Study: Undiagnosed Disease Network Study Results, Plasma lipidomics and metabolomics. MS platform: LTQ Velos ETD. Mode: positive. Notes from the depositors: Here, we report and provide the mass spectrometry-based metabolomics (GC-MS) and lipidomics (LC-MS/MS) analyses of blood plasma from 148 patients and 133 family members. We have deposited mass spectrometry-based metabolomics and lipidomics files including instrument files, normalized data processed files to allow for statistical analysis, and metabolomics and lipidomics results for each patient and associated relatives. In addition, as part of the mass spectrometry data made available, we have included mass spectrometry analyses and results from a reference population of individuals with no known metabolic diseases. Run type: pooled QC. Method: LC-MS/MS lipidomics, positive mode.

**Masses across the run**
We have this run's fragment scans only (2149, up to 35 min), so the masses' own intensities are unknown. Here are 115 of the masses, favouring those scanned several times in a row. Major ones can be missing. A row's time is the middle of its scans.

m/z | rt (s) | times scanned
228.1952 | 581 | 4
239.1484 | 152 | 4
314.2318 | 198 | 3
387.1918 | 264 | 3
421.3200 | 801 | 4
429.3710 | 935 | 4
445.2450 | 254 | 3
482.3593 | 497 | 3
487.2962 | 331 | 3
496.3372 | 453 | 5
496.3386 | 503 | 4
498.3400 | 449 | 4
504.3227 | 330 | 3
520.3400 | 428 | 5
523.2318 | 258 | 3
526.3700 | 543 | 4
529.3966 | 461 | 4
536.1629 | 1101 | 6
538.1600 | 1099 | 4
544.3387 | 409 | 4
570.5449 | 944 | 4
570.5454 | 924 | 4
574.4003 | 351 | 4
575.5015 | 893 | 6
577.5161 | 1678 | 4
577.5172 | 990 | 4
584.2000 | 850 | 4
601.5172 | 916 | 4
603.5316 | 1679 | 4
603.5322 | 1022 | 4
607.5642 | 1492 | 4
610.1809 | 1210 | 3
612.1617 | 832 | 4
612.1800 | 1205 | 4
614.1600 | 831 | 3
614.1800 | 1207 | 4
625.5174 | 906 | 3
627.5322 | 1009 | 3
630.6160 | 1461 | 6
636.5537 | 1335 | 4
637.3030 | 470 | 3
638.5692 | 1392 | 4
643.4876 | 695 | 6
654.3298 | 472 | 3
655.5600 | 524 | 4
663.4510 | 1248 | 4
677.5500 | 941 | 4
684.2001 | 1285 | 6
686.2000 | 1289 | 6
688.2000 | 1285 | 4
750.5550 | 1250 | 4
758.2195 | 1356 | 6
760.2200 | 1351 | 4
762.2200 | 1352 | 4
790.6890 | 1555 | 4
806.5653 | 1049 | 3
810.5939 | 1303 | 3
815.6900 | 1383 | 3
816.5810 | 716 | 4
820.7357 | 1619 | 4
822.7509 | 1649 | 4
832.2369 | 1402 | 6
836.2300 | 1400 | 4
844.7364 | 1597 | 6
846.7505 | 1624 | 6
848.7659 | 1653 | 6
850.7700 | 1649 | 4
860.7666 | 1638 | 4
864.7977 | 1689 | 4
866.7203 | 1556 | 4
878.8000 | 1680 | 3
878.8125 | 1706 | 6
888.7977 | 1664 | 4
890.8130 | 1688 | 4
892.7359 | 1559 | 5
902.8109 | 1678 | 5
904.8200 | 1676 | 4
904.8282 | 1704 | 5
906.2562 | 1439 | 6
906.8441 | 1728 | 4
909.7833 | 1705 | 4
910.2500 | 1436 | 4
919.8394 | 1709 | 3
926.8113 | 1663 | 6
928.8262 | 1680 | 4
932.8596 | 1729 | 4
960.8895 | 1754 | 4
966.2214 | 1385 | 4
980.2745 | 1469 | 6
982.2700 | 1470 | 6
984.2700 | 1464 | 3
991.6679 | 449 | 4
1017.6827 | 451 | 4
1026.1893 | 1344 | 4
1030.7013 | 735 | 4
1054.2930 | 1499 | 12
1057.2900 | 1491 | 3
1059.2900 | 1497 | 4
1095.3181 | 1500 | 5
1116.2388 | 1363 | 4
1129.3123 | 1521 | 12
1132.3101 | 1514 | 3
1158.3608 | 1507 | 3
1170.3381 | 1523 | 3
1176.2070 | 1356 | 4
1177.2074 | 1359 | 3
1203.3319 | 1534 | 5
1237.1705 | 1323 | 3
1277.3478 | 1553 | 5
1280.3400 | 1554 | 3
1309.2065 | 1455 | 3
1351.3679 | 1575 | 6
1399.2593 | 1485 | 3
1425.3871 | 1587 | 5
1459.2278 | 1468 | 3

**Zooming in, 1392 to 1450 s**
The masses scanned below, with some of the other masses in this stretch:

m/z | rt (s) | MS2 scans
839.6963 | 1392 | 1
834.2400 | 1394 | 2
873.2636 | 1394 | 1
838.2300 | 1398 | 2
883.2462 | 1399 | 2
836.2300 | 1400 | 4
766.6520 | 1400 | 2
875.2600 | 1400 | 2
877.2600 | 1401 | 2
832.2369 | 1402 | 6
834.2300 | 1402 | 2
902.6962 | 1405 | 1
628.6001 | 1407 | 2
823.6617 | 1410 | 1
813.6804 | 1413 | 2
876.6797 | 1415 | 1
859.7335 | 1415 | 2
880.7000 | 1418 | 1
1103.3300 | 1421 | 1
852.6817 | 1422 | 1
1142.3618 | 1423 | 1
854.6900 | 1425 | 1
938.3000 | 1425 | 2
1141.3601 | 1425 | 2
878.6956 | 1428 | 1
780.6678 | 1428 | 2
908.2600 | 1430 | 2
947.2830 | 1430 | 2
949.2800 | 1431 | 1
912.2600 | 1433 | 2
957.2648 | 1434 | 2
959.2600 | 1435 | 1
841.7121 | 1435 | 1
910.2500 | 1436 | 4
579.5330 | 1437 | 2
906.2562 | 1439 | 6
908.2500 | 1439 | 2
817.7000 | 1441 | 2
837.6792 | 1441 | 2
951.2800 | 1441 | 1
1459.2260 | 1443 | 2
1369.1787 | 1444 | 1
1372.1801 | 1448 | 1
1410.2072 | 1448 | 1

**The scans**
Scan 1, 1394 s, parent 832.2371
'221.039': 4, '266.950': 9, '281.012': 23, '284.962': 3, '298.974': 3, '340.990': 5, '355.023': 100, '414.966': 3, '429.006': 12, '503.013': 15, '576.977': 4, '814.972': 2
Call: Reads as siloxane background ion. This scan alone may not settle the call.

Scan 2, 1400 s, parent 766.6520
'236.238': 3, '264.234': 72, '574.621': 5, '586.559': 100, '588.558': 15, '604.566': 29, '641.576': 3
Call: Composition C46H88NO7+; not identified further. This scan alone may not settle the call.

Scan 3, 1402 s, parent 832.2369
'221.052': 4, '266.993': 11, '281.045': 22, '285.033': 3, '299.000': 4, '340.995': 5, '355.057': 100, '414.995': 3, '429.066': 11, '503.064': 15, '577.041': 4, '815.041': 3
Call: Reads as siloxane background ion. This scan alone may not settle the call.

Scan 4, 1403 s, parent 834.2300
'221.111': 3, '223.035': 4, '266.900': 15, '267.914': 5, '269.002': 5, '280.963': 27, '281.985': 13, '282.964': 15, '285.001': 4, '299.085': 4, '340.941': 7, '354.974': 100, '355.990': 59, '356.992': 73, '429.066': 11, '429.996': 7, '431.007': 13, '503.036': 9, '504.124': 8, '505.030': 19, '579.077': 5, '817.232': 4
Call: Reads as siloxane background ion. This scan alone may not settle the call.

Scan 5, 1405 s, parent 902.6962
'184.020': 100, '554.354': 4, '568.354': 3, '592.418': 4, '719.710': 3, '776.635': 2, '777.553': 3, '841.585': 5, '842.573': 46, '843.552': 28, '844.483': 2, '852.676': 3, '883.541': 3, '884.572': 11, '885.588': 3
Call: Tentative composition C54H97NO7P+. This scan alone may not settle the call. Some main peaks are unassigned, so the spectrum may be mixed.

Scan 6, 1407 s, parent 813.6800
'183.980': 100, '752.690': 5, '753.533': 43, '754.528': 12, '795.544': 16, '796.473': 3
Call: Tentative composition C47H94N2O6P+.

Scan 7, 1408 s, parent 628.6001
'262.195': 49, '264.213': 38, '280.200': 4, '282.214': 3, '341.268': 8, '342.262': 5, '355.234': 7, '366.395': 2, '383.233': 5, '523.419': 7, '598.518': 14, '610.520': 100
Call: Composition C42H78NO2+; not identified further. This scan alone may not settle the call. Some main peaks are unassigned, so the spectrum may be mixed.

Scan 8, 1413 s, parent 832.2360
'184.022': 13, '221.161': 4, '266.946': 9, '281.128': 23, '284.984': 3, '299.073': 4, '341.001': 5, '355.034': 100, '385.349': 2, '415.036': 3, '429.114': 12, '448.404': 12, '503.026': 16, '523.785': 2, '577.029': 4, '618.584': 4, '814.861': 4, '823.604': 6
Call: Reads as siloxane background ion. This scan alone may not settle the call.

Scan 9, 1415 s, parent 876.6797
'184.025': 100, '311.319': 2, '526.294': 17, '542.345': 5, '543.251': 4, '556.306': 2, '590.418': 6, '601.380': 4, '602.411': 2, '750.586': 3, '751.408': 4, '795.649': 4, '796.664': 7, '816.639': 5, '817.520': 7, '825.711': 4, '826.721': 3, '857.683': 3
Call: Tentative composition C52H95NO7P+. This scan alone may not settle the call.

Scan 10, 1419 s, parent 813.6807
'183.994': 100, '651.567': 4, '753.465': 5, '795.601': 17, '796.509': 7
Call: Tentative composition C47H94N2O6P+. This scan alone may not settle the call.

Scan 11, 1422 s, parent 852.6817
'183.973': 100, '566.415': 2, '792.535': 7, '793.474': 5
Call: Tentative composition C50H95NO7P+. This scan alone may not settle the call. Some main peaks are unassigned, so the spectrum may be mixed.

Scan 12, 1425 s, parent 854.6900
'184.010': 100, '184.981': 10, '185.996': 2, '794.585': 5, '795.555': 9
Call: Tentative composition C50H97NO7P+. This scan alone may not settle the call. Some main peaks are unassigned, so the spectrum may be mixed.

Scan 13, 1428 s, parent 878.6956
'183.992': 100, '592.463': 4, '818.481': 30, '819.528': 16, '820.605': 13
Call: C52H97NO7P+; most likely C52H98NO8P as [M+H-H2O]+. No structure assigned.
Peak formulas, by exact mass:
183.992 = C7H5O4P+•

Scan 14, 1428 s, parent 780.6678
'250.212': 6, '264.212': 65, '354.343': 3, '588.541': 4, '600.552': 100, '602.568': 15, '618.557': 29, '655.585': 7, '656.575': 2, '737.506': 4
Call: C47H90NO7+; most likely C47H91NO8 as [M+H-H2O]+. No structure assigned. This scan alone may not settle the call.
Peak formulas, by exact mass:
655.585 = C40H79O6+
618.557 = C40H74O4+•
602.568 = C36H76NO5+
600.552 = C36H74NO5+

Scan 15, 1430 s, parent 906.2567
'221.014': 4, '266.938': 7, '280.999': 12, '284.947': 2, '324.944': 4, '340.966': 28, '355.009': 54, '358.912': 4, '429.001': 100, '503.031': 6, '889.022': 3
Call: Reads as siloxane background ion. This scan alone may not settle the call.

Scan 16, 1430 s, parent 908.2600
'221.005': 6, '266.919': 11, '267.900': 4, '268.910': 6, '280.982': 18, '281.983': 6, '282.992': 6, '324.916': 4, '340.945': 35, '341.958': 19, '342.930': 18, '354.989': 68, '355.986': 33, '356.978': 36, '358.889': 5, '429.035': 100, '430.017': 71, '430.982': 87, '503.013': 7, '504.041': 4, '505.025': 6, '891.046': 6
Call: Reads as siloxane background ion. This scan alone may not settle the call.

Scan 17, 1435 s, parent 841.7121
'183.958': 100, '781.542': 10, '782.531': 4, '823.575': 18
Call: Tentative composition C49H98N2O6P+. This scan alone may not settle the call. Some main peaks are unassigned, so the spectrum may be mixed.

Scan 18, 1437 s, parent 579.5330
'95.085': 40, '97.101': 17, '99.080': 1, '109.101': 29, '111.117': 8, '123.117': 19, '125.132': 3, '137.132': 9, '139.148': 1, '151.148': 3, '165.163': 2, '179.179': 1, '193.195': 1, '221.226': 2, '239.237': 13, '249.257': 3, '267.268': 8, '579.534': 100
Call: Tentative composition C37H71O4+.
Peak formulas, by exact mass:
579.534 = C37H71O4+ precursor
267.268 = C18H35O+
249.257 = C18H33+
239.237 = C16H31O+
221.226 = C16H29+
165.163 = C12H21+
151.148 = C11H19+
137.132 = C10H17+
125.132 = C9H17+
123.117 = C9H15+
111.117 = C8H15+
109.101 = C8H13+
97.101 = C7H13+
95.085 = C7H11+

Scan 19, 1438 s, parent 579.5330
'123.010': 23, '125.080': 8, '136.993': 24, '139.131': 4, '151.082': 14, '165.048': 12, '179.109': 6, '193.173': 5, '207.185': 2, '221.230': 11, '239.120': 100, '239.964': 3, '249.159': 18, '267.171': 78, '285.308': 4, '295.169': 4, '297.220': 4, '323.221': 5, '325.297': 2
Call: Composition C37H71O4+; not identified further. This scan alone may not settle the call.

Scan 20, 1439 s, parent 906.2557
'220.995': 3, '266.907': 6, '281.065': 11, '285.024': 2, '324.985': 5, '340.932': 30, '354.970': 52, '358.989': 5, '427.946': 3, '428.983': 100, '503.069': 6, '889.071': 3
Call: Reads as siloxane background ion. This scan alone may not settle the call.

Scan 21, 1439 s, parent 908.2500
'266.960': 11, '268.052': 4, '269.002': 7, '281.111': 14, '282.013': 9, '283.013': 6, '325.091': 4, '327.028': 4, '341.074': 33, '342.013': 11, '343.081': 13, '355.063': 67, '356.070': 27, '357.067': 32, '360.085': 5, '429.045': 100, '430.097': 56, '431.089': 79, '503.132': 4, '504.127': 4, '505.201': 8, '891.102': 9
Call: Reads as siloxane background ion. This scan alone may not settle the call.

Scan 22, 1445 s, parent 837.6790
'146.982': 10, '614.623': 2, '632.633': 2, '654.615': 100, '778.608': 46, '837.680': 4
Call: Probably SM 42:1;O2, C47H95N2O6P, as [M+Na]+.
Peak formulas, by exact mass:
837.680 = C47H95N2NaO6P+ precursor
778.608 = C44H86NNaO6P+ (C3H9N lost)
146.982 = C2H5NaO4P+

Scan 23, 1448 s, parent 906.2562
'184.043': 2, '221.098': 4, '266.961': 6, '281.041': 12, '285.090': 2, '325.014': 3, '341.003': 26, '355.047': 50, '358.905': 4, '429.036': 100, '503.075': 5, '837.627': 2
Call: Reads as siloxane background ion. This scan alone may not settle the call.

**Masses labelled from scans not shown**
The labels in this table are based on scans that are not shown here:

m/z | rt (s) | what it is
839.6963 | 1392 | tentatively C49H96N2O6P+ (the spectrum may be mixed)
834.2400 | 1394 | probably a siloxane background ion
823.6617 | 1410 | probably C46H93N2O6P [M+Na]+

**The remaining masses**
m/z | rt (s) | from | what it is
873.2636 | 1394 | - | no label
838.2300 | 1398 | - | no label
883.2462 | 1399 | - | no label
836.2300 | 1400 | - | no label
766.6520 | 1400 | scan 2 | probably C46H88NO7+
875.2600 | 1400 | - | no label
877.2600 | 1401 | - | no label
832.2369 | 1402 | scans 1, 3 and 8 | probably a siloxane background ion
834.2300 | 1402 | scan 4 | probably a siloxane background ion
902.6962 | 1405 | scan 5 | tentatively C54H97NO7P+ (the spectrum may be mixed)
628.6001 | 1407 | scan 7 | probably C42H78NO2+ (the spectrum may be mixed)
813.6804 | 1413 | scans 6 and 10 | tentatively C47H94N2O6P+
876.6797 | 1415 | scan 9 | tentatively C52H95NO7P+
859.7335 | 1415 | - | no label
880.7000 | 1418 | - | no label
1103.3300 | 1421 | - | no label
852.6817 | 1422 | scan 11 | tentatively C50H95NO7P+ (the spectrum may be mixed)
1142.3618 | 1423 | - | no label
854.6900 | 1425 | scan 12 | tentatively C50H97NO7P+ (the spectrum may be mixed)
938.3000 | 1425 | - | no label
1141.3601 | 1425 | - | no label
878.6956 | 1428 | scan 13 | probably C52H98NO8P [M+H-H2O]+
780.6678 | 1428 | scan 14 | probably C47H91NO8 [M+H-H2O]+
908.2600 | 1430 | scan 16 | probably a siloxane background ion
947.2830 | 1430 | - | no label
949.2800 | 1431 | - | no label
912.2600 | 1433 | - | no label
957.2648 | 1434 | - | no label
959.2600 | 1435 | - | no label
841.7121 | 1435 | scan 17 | tentatively C49H98N2O6P+ (the spectrum may be mixed)
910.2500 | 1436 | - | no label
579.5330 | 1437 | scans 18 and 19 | tentatively C37H71O4+
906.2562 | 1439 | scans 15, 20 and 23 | probably a siloxane background ion
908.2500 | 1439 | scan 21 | probably a siloxane background ion
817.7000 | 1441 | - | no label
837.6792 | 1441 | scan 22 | likely SM 42:1;O2, C47H95N2O6P [M+Na]+
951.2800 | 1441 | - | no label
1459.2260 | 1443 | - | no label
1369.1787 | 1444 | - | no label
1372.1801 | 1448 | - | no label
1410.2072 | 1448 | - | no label